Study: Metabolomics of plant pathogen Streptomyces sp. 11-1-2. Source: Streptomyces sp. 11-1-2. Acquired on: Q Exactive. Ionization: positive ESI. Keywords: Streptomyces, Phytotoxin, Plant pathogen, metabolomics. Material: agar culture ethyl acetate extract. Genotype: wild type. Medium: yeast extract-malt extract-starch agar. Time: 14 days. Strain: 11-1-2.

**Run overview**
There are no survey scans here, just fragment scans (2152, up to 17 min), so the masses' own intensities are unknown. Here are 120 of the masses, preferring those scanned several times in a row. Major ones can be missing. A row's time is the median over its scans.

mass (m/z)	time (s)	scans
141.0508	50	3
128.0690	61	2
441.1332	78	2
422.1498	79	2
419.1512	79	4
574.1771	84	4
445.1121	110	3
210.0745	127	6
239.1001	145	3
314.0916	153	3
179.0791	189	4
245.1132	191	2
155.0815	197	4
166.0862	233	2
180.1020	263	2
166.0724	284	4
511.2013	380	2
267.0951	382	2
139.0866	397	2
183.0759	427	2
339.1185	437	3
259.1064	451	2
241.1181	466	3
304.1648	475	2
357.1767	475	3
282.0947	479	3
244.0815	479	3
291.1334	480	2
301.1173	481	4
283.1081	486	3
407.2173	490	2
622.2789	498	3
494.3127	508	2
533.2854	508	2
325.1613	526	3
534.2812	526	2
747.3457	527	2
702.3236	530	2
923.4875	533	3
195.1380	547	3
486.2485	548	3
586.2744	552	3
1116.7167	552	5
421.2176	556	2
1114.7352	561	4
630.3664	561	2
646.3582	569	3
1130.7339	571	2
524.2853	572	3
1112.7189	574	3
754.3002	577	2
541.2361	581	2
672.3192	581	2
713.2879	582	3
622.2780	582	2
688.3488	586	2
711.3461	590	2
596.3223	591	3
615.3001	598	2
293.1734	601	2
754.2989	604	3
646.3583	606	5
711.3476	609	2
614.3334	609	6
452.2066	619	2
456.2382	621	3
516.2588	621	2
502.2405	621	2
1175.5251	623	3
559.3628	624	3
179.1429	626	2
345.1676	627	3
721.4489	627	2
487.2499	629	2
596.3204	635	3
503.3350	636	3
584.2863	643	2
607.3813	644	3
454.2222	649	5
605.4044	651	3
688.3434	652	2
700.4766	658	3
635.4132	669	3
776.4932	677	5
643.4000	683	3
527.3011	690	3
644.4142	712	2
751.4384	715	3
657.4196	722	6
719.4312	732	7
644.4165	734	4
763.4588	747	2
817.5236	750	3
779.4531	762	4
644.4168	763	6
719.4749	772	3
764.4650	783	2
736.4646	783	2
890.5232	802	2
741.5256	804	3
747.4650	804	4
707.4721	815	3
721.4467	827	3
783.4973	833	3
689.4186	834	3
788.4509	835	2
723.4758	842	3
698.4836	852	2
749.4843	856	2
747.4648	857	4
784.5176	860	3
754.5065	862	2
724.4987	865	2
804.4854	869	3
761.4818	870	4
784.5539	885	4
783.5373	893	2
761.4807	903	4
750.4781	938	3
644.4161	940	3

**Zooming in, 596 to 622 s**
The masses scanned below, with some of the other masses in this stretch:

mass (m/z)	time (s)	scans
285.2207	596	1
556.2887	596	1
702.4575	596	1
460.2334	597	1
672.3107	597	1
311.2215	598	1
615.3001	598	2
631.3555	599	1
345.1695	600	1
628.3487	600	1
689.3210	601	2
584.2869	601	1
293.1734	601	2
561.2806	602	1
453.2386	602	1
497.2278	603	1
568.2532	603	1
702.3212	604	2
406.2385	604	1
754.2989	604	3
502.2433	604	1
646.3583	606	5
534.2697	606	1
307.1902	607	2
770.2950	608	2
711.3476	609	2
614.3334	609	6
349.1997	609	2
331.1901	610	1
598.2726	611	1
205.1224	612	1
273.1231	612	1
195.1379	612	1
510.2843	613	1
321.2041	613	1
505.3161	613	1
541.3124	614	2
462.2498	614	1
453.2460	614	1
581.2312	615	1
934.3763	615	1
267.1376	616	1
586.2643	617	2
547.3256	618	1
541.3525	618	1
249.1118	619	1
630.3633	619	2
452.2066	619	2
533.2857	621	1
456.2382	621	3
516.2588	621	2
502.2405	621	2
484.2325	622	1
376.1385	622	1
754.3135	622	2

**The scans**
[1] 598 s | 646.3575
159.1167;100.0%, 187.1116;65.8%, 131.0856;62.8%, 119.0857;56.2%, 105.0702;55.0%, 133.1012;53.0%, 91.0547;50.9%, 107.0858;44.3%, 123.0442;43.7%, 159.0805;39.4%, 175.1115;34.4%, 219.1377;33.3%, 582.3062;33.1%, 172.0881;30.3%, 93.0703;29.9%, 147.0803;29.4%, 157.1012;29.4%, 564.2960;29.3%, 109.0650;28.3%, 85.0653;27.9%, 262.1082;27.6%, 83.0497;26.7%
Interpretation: By mass alone: 159.1167 C12H15+, 159.0805 C11H11O+, 157.1012 C12H13+, 147.0803 C10H11O+, 133.1012 C10H13+, 131.0856 C10H11+, 123.0442 C7H7O2+, 119.0857 C9H11+, 109.0650 C7H9O+, 107.0858 C8H11+, 105.0702 C8H9+, 93.0703 C7H9+, 91.0547 C7H7+, 85.0653 C5H9O+, 83.0497 C5H7O+. Formula candidates: C35H52NO10+ 0.21. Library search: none.

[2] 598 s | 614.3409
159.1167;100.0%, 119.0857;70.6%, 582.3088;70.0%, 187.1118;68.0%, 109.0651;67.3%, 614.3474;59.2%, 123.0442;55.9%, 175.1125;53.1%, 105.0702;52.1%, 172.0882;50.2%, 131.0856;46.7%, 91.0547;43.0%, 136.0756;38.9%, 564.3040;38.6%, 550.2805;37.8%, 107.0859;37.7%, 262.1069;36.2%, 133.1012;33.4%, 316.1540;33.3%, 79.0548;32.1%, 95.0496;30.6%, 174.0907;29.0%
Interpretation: By mass alone: 159.1167 C12H15+, 136.0756 C8H10NO+, 133.1012 C10H13+, 131.0856 C10H11+, 123.0442 C7H7O2+, 119.0857 C9H11+, 109.0651 C7H9O+, 107.0859 C8H11+, 105.0702 C8H9+, 95.0496 C6H7O+, 91.0547 C7H7+, 79.0548 C6H7+. No confident formula. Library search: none.

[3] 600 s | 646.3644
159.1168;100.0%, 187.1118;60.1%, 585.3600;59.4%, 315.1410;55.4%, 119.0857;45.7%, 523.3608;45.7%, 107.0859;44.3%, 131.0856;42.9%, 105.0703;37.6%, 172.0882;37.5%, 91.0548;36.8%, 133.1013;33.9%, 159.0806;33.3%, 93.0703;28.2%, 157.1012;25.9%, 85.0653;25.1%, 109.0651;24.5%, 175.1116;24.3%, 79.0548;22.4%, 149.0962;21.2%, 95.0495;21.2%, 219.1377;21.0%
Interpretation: By mass alone: 159.1168 C12H15+, 157.1012 C12H13+, 149.0962 C10H13O+, 133.1013 C10H13+, 131.0856 C10H11+, 119.0857 C9H11+, 109.0651 C7H9O+, 107.0859 C8H11+, 105.0703 C8H9+, 95.0495 C6H7O+, 93.0703 C7H9+, 91.0548 C7H7+, 85.0653 C5H9O+, 79.0548 C6H7+. No confident formula. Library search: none.

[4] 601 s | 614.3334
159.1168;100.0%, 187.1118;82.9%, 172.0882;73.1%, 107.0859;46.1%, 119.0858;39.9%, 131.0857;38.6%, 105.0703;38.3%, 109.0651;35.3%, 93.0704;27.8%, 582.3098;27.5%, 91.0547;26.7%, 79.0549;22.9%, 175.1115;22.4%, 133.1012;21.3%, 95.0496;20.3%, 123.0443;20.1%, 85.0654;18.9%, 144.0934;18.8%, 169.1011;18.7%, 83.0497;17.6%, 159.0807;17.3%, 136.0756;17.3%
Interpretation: By mass alone: 169.1011 C13H13+, 159.1168 C12H15+, 136.0756 C8H10NO+, 133.1012 C10H13+, 131.0857 C10H11+, 123.0443 C7H7O2+, 119.0858 C9H11+, 109.0651 C7H9O+, 107.0859 C8H11+, 105.0703 C8H9+, 95.0496 C6H7O+, 93.0704 C7H9+, 91.0547 C7H7+, 85.0654 C5H9O+, 83.0497 C5H7O+. Formula candidates: C29H53NNaO9S+ 0.17. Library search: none.

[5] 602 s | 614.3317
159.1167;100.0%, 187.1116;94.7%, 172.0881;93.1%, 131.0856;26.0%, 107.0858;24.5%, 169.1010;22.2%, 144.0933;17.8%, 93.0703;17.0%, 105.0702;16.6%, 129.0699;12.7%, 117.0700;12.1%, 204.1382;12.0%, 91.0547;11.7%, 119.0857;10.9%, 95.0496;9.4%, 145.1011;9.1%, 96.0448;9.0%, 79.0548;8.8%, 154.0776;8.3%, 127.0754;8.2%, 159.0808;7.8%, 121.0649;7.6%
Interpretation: Ion formula probably C34H48NO9+. Confidence 0.61.
Annotated peaks: 204.1382 = C13H18NO+; 187.1116 = C13H15O+; 172.0881 = C12H12O+•; 169.1010 = C13H13+; 159.1167 = C12H15+; 159.0808 = C11H11O+; 145.1011 = C11H13+; 144.0933 = C11H12+•; 131.0856 = C10H11+; 129.0699 = C10H9+; 127.0754 = C7H11O2+; 121.0649 = C8H9O+; 119.0857 = C9H11+; 117.0700 = C9H9+; 107.0858 = C8H11+; 105.0702 = C8H9+; 95.0496 = C6H7O+; 93.0703 = C7H9+; 91.0547 = C7H7+; 79.0548 = C6H7+

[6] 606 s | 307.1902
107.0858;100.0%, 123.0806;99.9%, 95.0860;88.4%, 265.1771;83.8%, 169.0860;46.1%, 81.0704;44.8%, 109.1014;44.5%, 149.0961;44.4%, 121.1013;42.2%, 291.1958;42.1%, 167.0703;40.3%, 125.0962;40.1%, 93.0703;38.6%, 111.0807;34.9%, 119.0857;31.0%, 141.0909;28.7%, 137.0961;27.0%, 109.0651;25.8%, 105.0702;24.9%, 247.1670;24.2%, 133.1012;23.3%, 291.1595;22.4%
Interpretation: Formula candidates: C18H27O4+ 0.80. If C18H27O4+: assigned ions: 291.1595 C17H23O4+, 169.0860 C9H13O3+, 167.0703 C9H11O3+, 149.0961 C10H13O+, 141.0909 C8H13O2+, 137.0961 C9H13O+, 133.1012 C10H13+, 125.0962 C8H13O+, 123.0806 C8H11O+, 121.1013 C9H13+, 119.0857 C9H11+, 111.0807 C7H11O+, 109.1014 C8H13+, 109.0651 C7H9O+, 107.0858 C8H11+, 105.0702 C8H9+, 95.0860 C7H11+, 93.0703 C7H9+, 81.0704 C6H9+. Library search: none. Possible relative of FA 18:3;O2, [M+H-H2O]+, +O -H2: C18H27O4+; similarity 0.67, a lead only.

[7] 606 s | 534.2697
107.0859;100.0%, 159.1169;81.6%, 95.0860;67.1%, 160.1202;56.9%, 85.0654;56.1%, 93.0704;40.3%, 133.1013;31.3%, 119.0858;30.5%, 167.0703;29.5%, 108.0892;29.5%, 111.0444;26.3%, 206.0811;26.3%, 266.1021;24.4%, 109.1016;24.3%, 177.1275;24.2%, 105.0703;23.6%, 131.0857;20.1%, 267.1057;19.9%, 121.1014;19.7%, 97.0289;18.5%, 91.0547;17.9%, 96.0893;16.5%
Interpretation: Ion formula probably C28H40NO9+. Confidence 0.58.
Annotated peaks: 266.1021 = C13H16NO5+; 206.0811 = C11H12NO3+; 177.1275 = C12H17O+; 167.0703 = C9H11O3+; 159.1169 = C12H15+; 133.1013 = C10H13+; 131.0857 = C10H11+; 121.1014 = C9H13+; 119.0858 = C9H11+; 111.0444 = C6H7O2+; 109.1016 = C8H13+; 107.0859 = C8H11+; 105.0703 = C8H9+; 97.0289 = C5H5O2+; 95.0860 = C7H11+; 93.0704 = C7H9+; 91.0547 = C7H7+; 85.0654 = C5H9O+

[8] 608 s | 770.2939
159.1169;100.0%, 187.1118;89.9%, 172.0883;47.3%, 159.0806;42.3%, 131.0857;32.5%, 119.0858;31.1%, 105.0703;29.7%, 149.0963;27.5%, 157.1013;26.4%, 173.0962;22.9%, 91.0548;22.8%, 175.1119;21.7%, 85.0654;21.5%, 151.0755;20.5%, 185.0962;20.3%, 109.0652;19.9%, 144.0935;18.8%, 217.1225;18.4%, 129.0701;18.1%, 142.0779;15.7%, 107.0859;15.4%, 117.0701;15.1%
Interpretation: By mass alone: 159.1169 C12H15+, 157.1013 C12H13+, 151.0755 C9H11O2+, 149.0963 C10H13O+, 131.0857 C10H11+, 129.0701 C10H9+, 119.0858 C9H11+, 117.0701 C9H9+, 109.0652 C7H9O+, 107.0859 C8H11+, 105.0703 C8H9+, 91.0548 C7H7+, 85.0654 C5H9O+. No confident formula. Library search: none.

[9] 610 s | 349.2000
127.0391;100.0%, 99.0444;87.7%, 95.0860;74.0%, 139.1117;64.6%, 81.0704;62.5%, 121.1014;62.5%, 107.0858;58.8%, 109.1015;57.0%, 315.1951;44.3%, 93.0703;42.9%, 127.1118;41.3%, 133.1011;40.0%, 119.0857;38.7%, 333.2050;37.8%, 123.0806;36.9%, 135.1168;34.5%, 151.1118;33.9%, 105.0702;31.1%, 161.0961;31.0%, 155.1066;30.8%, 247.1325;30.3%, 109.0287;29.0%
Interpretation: The ion is C20H29O5+. This ion alone may not settle the call. Confidence 0.95.
Annotated peaks: 247.1325 = C15H19O3+ (loss of C5H10O2); 161.0961 = C11H13O+ (loss of C9H16O4); 155.1066 = C9H15O2+ (loss of C11H14O3); 151.1118 = C10H15O+ (loss of C10H14O4); 139.1117 = C9H15O+; 135.1168 = C10H15+; 133.1011 = C10H13+; 127.1118 = C8H15O+; 127.0391 = C6H7O3+; 123.0806 = C8H11O+; 121.1014 = C9H13+; 119.0857 = C9H11+; 109.1015 = C8H13+; 109.0287 = C6H5O2+; 107.0858 = C8H11+; 105.0702 = C8H9+; 99.0444 = C5H7O2+; 95.0860 = C7H11+; 93.0703 = C7H9+; 81.0704 = C6H9+

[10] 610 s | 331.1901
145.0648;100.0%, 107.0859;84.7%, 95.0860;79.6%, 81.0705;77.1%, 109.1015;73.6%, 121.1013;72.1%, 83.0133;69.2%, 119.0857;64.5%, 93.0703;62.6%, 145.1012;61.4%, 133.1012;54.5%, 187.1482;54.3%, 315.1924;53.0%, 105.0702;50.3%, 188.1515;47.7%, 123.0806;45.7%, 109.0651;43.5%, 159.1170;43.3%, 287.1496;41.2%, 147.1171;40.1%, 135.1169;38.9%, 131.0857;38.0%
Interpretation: Ion C20H27O4+, likely [M+H]+ of C20H26O4; structure open. Confidence 0.80.
Annotated peaks: 187.1482 = C14H19+ (loss of C6H8O4); 159.1170 = C12H15+ (loss of C8H12O4); 147.1171 = C11H15+ (loss of C9H12O4); 145.1012 = C11H13+ (loss of C9H14O4); 145.0648 = C10H9O+ (loss of C10H18O3); 135.1169 = C10H15+ (loss of C10H12O4); 133.1012 = C10H13+ (loss of C10H14O4); 131.0857 = C10H11+; 123.0806 = C8H11O+; 121.1013 = C9H13+; 119.0857 = C9H11+; 109.1015 = C8H13+; 109.0651 = C7H9O+; 107.0859 = C8H11+; 105.0702 = C8H9+; 95.0860 = C7H11+; 93.0703 = C7H9+; 83.0133 = C4H3O2+; 81.0705 = C6H9+

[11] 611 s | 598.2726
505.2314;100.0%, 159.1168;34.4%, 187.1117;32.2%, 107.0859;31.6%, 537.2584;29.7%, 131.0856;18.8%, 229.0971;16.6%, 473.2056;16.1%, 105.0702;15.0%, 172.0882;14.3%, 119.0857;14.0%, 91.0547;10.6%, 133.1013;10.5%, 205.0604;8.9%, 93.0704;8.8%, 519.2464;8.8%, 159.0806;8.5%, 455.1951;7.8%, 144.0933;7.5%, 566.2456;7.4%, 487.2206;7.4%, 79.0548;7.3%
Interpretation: By mass alone: 159.1168 C12H15+, 133.1013 C10H13+, 131.0856 C10H11+, 119.0857 C9H11+, 107.0859 C8H11+, 105.0702 C8H9+, 93.0704 C7H9+, 91.0547 C7H7+, 79.0548 C6H7+. No confident formula. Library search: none. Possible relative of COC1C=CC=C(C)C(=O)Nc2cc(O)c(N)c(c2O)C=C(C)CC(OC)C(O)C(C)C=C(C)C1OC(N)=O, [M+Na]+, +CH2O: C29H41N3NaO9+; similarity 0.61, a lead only.

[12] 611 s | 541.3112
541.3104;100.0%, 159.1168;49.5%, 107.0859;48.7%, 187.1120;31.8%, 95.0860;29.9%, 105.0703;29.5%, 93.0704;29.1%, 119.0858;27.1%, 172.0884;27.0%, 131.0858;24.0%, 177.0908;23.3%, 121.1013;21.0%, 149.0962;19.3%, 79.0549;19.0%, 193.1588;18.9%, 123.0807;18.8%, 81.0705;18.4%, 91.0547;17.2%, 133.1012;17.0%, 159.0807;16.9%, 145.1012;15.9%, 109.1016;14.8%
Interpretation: By mass alone: 159.1168 C12H15+, 149.0962 C10H13O+, 145.1012 C11H13+, 133.1012 C10H13+, 131.0858 C10H11+, 123.0807 C8H11O+, 121.1013 C9H13+, 119.0858 C9H11+, 109.1016 C8H13+, 107.0859 C8H11+, 105.0703 C8H9+, 95.0860 C7H11+, 93.0704 C7H9+, 91.0547 C7H7+, 81.0705 C6H9+. Formula candidates: C27H45N2O9+ 0.21; C39H41O2+ 0.11. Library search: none.

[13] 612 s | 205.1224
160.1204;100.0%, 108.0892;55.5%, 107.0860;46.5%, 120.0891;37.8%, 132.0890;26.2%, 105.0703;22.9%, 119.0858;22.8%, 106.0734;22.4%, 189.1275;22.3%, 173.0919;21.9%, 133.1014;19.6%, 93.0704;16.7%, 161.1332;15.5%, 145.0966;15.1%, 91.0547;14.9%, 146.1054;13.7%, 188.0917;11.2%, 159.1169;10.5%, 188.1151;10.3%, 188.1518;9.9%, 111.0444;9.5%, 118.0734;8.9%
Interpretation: The ion is C13H17O2+. Much of the strong signal is not assigned to this ion.

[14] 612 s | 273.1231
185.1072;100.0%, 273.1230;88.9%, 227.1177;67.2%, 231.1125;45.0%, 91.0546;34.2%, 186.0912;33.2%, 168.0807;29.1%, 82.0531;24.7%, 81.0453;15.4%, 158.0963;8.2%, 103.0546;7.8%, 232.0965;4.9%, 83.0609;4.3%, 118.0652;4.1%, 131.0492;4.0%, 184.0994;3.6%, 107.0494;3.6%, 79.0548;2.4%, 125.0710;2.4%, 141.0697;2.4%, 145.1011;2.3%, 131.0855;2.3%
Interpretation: Ion C15H17N2O3+, likely [M+H]+ of C15H16N2O3; structure open. Confidence 0.92.
Annotated peaks: 273.1230 = C15H17N2O3+ precursor; 232.0965 = C13H14NO3+ (loss of C2H3N); 231.1125 = C13H15N2O2+ (loss of C2H2O); 227.1177 = C14H15N2O+ (loss of CH2O2); 186.0912 = C12H12NO+ (loss of C3H5NO2); 185.1072 = C12H13N2+ (loss of C3H4O3); 168.0807 = C12H10N+ (loss of C3H7NO3); 158.0963 = C11H12N+ (loss of C4H5NO3); 118.0652 = C8H8N+ (loss of C7H9NO3); 103.0546 = C8H7+ (loss of C7H10N2O3); 91.0546 = C7H7+ (loss of C8H10N2O3); 83.0609 = C4H7N2+ (loss of C11H10O3); 81.0453 = C4H5N2+ (loss of C11H12O3)

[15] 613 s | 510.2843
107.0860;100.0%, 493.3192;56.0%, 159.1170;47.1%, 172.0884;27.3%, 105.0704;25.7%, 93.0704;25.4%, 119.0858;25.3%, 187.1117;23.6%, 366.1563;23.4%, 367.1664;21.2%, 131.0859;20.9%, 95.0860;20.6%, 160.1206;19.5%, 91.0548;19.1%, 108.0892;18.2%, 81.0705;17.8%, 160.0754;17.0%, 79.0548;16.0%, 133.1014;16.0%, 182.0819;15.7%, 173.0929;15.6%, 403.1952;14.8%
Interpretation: By mass alone: 173.0929 C7H13N2O3+, 159.1170 C12H15+, 133.1014 C10H13+, 131.0859 C10H11+, 119.0858 C9H11+, 107.0860 C8H11+, 105.0704 C8H9+, 95.0860 C7H11+, 93.0704 C7H9+, 91.0548 C7H7+. No confident formula. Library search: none.

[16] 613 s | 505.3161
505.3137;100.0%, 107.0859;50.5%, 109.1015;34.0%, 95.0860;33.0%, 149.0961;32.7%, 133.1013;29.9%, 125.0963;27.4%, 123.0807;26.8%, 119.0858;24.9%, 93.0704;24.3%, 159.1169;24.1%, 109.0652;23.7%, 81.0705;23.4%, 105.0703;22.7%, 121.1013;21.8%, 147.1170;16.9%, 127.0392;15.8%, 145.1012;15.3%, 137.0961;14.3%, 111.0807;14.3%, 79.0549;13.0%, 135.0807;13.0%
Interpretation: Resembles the [M+H-H2O]+ spectrum of Cucurbitacin IIb (CC(C)(O)CCC(=O)C(C)(O)C1C(O)CC2(C)C3CC=C4C(CC(O)C(O)C4(C)C)C3(C)C(=O)CC12C, m/z 503.3367); the precursor differs by +O -CH2. That gives C29H45O7+. The formula is firmer than the structure.
Annotated peaks: 505.3137 = C29H45O7+ precursor; 159.1169 = C12H15+; 149.0961 = C10H13O+; 147.1170 = C11H15+; 145.1012 = C11H13+; 137.0961 = C9H13O+; 135.0807 = C9H11O+; 133.1013 = C10H13+; 125.0963 = C8H13O+; 123.0807 = C8H11O+; 121.1013 = C9H13+; 119.0858 = C9H11+; 111.0807 = C7H11O+; 109.1015 = C8H13+; 109.0652 = C7H9O+; 107.0859 = C8H11+; 105.0703 = C8H9+; 95.0860 = C7H11+; 93.0704 = C7H9+; 81.0705 = C6H9+; 79.0549 = C6H7+

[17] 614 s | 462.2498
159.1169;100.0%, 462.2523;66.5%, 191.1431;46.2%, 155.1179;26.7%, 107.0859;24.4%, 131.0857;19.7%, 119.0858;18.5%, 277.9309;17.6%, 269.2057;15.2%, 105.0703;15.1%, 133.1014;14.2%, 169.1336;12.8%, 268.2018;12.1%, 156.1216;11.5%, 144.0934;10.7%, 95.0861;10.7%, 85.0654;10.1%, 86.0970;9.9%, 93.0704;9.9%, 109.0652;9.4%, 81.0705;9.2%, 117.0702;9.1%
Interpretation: By mass alone: 169.1336 C9H17N2O+, 159.1169 C12H15+, 155.1179 C8H15N2O+, 133.1014 C10H13+, 131.0857 C10H11+, 119.0858 C9H11+, 117.0702 C9H9+, 109.0652 C7H9O+, 107.0859 C8H11+, 105.0703 C8H9+, 95.0861 C7H11+, 93.0704 C7H9+, 86.0970 C5H12N+, 85.0654 C5H9O+, 81.0705 C6H9+. Formula candidates: C26H32N5O3+ 0.31. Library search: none.

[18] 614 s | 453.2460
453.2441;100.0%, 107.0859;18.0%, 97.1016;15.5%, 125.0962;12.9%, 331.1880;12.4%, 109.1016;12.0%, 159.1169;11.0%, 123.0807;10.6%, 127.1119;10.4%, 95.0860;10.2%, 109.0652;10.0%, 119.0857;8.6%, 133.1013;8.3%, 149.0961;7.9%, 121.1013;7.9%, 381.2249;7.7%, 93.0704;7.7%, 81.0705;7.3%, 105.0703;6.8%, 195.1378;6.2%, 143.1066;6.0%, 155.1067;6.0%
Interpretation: By mass alone: 159.1169 C12H15+, 155.1067 C9H15O2+, 149.0961 C10H13O+, 143.1066 C8H15O2+, 133.1013 C10H13+, 127.1119 C8H15O+, 125.0962 C8H13O+, 123.0807 C8H11O+, 121.1013 C9H13+, 119.0857 C9H11+, 109.1016 C8H13+, 109.0652 C7H9O+, 107.0859 C8H11+, 105.0703 C8H9+, 97.1016 C7H13+, 95.0860 C7H11+, 93.0704 C7H9+, 81.0705 C6H9+. Formula candidates: C28H37O3S+ 0.31; C22H38NaO8+ 0.12. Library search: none.

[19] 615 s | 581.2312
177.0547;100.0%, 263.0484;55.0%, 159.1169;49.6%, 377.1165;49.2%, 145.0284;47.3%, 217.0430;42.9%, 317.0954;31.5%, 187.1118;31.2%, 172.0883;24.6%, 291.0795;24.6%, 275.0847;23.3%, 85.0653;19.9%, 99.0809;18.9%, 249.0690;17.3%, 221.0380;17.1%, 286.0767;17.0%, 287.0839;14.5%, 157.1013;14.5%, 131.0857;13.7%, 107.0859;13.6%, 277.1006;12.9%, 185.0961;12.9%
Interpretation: By mass alone: 159.1169 C12H15+, 157.1013 C12H13+, 131.0857 C10H11+, 107.0859 C8H11+, 99.0809 C6H11O+, 85.0653 C5H9O+. Formula candidates: C31H37N2O7S+ 0.08. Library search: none.

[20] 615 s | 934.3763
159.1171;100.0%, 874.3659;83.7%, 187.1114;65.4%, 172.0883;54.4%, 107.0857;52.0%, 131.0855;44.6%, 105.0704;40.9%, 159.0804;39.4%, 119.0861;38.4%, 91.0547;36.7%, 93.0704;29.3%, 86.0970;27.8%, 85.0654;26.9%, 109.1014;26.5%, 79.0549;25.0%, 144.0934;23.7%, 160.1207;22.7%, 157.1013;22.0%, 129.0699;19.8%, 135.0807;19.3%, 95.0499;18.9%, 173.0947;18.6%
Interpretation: By mass alone: 159.1171 C12H15+, 159.0804 C11H11O+, 157.1013 C12H13+, 135.0807 C9H11O+, 131.0855 C10H11+, 129.0699 C10H9+, 119.0861 C9H11+, 109.1014 C8H13+, 107.0857 C8H11+, 105.0704 C8H9+, 93.0704 C7H9+, 91.0547 C7H7+, 86.0970 C5H12N+. No confident formula. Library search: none.

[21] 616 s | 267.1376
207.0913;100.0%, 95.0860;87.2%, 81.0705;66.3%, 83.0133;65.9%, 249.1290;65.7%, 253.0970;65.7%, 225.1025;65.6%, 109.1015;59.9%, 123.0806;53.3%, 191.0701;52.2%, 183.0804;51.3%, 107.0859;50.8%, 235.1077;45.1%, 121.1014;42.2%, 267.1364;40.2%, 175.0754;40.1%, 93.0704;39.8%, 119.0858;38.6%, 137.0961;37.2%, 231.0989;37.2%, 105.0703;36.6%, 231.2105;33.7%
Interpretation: By mass alone: 123.0806 C8H11O+, 121.1014 C9H13+, 119.0858 C9H11+, 109.1015 C8H13+, 107.0859 C8H11+, 105.0703 C8H9+, 95.0860 C7H11+, 93.0704 C7H9+, 83.0133 C4H3O2+, 81.0705 C6H9+. No confident formula. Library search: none.

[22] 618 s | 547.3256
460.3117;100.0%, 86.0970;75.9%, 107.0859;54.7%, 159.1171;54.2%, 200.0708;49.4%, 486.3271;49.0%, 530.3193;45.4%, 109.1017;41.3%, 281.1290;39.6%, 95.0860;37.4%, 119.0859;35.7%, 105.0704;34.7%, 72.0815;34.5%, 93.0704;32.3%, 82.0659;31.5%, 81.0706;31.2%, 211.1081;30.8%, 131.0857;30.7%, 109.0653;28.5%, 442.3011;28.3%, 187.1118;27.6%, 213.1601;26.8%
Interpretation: By mass alone: 159.1171 C12H15+, 131.0857 C10H11+, 119.0859 C9H11+, 109.1017 C8H13+, 109.0653 C7H9O+, 107.0859 C8H11+, 105.0704 C8H9+, 95.0860 C7H11+, 93.0704 C7H9+, 86.0970 C5H12N+. No confident formula. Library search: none.

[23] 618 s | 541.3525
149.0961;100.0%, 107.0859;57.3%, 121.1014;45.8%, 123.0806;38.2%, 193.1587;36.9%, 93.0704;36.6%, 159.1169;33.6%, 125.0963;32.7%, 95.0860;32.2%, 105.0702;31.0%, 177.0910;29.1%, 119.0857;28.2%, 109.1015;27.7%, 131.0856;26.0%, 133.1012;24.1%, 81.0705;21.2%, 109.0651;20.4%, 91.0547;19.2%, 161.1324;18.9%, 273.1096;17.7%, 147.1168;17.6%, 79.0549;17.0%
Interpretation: The ion is C33H49O6+. Confidence 0.98.
Annotated peaks: 193.1587 = C13H21O+; 177.0910 = C11H13O2+; 161.1324 = C12H17+; 159.1169 = C12H15+; 149.0961 = C10H13O+; 147.1168 = C11H15+; 133.1012 = C10H13+; 131.0856 = C10H11+; 125.0963 = C8H13O+; 123.0806 = C8H11O+; 121.1014 = C9H13+; 119.0857 = C9H11+; 109.1015 = C8H13+; 109.0651 = C7H9O+; 107.0859 = C8H11+; 105.0702 = C8H9+; 95.0860 = C7H11+; 93.0704 = C7H9+; 91.0547 = C7H7+; 81.0705 = C6H9+; 79.0549 = C6H7+

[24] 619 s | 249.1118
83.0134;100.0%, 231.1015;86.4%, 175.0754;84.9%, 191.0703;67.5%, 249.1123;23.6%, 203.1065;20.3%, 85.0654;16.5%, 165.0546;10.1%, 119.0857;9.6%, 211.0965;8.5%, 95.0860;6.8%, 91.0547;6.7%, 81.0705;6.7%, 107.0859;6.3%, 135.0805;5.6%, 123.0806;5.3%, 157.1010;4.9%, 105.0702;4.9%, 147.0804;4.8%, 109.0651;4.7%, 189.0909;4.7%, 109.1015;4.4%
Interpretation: The ion is C14H17O4+. Confidence 0.99.
Annotated peaks: 249.1123 = C14H17O4+ precursor; 231.1015 = C14H15O3+ (loss of H2O); 211.0965 = C11H15O4+ (loss of C3H2); 203.1065 = C13H15O2+ (loss of CH2O2); 191.0703 = C11H11O3+ (loss of C3H6O); 189.0909 = C12H13O2+ (loss of C2H4O2); 175.0754 = C11H11O2+ (loss of C3H6O2); 165.0546 = C9H9O3+ (loss of C5H8O); 157.1010 = C12H13+ (loss of C2H4O4); 147.0804 = C10H11O+ (loss of C4H6O3); 135.0805 = C9H11O+ (loss of C5H6O3); 123.0806 = C8H11O+ (loss of C6H6O3); 119.0857 = C9H11+ (loss of C5H6O4); 109.1015 = C8H13+ (loss of C6H4O4); 109.0651 = C7H9O+ (loss of C7H8O3); 107.0859 = C8H11+ (loss of C6H6O4); 105.0702 = C8H9+ (loss of C6H8O4); 95.0860 = C7H11+ (loss of C7H6O4); 91.0547 = C7H7+ (loss of C7H10O4); 85.0654 = C5H9O+ (loss of C9H8O3); 83.0134 = C4H3O2+ (loss of C10H14O2); 81.0705 = C6H9+ (loss of C8H8O4)

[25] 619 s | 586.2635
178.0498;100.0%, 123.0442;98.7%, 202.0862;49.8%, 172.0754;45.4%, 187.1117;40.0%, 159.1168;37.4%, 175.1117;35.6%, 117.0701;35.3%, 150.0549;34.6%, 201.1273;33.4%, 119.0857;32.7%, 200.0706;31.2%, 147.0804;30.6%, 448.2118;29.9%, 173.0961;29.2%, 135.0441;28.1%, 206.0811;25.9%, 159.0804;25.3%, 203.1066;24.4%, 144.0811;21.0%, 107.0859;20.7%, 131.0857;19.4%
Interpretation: By mass alone: 159.1168 C12H15+, 159.0804 C11H11O+, 150.0549 C8H8NO2+, 147.0804 C10H11O+, 144.0811 C10H10N+, 131.0857 C10H11+, 123.0442 C7H7O2+, 119.0857 C9H11+, 117.0701 C9H9+, 107.0859 C8H11+. Formula candidates: C31H40NO10+ 0.15. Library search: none.

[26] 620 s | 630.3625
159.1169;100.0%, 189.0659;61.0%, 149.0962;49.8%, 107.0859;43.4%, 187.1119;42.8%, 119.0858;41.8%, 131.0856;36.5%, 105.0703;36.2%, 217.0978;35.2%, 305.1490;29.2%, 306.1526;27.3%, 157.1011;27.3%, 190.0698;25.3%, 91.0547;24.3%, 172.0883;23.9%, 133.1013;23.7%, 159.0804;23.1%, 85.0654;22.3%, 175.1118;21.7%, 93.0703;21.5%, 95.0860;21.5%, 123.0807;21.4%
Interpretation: By mass alone: 159.1169 C12H15+, 159.0804 C11H11O+, 157.1011 C12H13+, 149.0962 C10H13O+, 133.1013 C10H13+, 131.0856 C10H11+, 123.0807 C8H11O+, 119.0858 C9H11+, 107.0859 C8H11+, 105.0703 C8H9+, 95.0860 C7H11+, 93.0703 C7H9+, 91.0547 C7H7+, 85.0654 C5H9O+. No confident formula. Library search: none.

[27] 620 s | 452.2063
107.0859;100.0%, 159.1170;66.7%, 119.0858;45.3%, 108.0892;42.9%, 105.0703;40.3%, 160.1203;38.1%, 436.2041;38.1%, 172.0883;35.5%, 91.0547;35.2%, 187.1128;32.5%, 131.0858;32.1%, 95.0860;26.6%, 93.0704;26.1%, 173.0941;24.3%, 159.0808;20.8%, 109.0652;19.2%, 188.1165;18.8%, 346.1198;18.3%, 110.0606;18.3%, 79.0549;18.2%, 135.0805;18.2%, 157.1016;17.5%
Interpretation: By mass alone: 159.1170 C12H15+, 157.1016 C12H13+, 135.0805 C9H11O+, 131.0858 C10H11+, 119.0858 C9H11+, 110.0606 C6H8NO+, 109.0652 C7H9O+, 107.0859 C8H11+, 105.0703 C8H9+, 95.0860 C7H11+, 93.0704 C7H9+, 91.0547 C7H7+. Formula candidates: C26H30NO6+ 0.48. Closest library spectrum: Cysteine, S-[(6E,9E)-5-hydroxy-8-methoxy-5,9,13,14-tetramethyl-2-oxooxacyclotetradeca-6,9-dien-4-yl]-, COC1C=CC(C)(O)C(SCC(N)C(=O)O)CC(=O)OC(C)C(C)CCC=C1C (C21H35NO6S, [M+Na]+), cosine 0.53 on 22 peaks; too weak to name it.

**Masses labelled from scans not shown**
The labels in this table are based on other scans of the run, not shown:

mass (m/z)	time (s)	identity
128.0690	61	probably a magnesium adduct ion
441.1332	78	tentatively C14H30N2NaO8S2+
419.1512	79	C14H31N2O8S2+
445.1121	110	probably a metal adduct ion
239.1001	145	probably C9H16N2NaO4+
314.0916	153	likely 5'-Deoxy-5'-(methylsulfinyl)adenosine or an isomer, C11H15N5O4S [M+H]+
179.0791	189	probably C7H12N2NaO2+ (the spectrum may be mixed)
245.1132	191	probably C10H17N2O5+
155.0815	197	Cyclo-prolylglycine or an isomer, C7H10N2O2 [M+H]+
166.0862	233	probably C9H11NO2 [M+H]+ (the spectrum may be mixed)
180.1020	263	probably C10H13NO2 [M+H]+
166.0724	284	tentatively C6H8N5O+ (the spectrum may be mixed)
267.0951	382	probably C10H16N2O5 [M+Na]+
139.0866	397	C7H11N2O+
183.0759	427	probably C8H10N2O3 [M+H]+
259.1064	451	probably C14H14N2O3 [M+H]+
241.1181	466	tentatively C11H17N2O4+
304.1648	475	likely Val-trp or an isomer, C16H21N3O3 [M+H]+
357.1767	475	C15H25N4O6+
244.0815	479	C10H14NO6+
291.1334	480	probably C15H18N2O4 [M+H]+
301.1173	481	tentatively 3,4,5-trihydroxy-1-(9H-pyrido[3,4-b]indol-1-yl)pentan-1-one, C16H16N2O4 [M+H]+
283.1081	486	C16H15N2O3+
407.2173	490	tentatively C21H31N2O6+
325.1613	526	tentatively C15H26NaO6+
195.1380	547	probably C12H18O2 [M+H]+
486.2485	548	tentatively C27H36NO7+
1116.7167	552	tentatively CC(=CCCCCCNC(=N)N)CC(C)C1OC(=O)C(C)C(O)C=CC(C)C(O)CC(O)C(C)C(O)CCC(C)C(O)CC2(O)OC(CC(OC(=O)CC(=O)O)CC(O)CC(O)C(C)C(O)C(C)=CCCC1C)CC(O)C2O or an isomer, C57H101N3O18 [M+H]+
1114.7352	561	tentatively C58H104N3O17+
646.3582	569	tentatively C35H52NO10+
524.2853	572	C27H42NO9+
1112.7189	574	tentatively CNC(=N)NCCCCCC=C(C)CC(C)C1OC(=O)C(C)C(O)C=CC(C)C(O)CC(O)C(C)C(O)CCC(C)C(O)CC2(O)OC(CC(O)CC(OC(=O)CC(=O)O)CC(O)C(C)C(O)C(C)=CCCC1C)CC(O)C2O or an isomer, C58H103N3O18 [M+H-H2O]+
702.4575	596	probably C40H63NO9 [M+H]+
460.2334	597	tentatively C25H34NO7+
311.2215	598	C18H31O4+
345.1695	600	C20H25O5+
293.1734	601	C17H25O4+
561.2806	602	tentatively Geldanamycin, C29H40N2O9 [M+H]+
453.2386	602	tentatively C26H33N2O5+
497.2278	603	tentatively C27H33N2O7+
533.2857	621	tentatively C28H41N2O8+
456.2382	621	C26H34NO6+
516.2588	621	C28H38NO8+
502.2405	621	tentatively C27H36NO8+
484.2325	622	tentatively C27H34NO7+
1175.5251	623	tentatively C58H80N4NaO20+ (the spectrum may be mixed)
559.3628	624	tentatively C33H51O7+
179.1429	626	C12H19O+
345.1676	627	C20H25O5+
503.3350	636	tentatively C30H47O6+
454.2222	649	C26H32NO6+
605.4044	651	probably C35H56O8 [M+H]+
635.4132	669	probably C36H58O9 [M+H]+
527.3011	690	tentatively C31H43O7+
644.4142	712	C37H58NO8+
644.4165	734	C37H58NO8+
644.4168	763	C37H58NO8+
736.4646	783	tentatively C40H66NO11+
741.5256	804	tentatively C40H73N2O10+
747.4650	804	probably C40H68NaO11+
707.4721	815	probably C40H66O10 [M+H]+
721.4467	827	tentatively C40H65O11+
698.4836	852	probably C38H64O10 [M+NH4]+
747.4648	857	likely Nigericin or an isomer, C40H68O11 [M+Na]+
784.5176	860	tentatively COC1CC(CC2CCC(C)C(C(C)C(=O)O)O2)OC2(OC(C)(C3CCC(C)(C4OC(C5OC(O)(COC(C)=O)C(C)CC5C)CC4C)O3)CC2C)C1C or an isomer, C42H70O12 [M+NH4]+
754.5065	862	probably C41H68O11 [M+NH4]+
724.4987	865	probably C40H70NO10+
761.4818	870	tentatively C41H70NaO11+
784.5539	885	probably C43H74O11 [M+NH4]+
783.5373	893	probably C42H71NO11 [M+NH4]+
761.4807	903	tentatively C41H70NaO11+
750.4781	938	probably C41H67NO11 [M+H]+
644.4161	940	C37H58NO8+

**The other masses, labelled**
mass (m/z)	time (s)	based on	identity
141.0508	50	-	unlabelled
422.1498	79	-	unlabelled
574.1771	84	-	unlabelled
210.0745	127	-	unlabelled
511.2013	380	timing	probably [2M+Na]+ of the molecule that gives 267.0951 (C10H16N2O5)
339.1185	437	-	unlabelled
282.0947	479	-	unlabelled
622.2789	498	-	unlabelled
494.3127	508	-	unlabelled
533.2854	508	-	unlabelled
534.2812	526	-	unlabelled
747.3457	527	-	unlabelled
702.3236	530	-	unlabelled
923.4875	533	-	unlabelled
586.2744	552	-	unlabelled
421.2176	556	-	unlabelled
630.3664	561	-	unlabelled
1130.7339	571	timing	probably [M+H]+ of the molecule that gives 1112.7189 (C58H103N3O18)
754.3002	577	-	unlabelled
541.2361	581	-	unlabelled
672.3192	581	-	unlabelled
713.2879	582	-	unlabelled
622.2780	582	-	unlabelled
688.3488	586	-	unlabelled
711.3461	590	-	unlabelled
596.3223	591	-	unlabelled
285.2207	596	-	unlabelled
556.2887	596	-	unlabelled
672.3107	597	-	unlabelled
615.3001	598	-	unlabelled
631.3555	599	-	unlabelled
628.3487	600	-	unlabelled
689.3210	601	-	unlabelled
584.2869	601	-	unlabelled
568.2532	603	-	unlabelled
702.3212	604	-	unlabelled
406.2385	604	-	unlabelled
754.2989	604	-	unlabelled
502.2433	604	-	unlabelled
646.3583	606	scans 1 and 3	unlabelled
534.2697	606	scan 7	tentatively C28H40NO9+
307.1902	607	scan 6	unlabelled
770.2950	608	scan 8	unlabelled
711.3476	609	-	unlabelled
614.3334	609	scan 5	tentatively C34H48NO9+
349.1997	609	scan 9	probably C20H29O5+
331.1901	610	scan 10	probably C20H26O4 [M+H]+
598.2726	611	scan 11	unlabelled
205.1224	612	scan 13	probably C13H17O2+ (the spectrum may be mixed)
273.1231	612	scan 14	probably C15H16N2O3 [M+H]+
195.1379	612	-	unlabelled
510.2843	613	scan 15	unlabelled
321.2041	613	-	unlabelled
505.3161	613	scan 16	C29H45O7+
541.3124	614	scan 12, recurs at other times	unlabelled (perhaps background, or a peak's tail)
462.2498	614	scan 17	unlabelled
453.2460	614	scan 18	unlabelled
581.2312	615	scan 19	unlabelled
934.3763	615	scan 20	unlabelled
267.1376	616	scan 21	unlabelled
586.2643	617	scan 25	unlabelled
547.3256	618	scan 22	unlabelled
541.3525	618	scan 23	C33H49O6+
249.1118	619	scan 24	C14H17O4+
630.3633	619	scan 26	unlabelled
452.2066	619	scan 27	unlabelled
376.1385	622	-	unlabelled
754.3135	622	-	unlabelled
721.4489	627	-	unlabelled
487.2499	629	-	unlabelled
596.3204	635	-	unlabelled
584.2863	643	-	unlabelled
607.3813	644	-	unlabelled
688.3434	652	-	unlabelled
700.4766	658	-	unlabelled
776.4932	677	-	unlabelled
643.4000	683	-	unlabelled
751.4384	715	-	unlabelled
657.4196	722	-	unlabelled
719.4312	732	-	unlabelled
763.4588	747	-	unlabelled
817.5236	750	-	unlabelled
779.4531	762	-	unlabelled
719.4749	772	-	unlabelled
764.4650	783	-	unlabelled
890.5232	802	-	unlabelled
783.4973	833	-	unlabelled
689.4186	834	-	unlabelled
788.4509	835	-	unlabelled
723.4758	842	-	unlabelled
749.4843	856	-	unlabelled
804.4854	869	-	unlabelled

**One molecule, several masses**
- At 382 s, 2 masses probably come from one molecule, C10H16N2O5: 267.0951 [M+Na]+ and 511.2013 [2M+Na]+.
- At 574 s, 2 masses probably come from one molecule, tentatively CNC(=N)NCCCCCC=C(C)CC(C)C1OC(=O)C(C)C(O)C=CC(C)C(O)CC(O)C(C)C(O)CCC(C)C(O)CC2(O)OC(CC(O)CC(OC(=O)CC(=O)O)CC(O)C(C)C(O)C(C)=CCCC1C)CC(O)C2O or an isomer (C58H103N3O18): 1112.7189 [M+H-H2O]+ and 1130.7339 [M+H]+.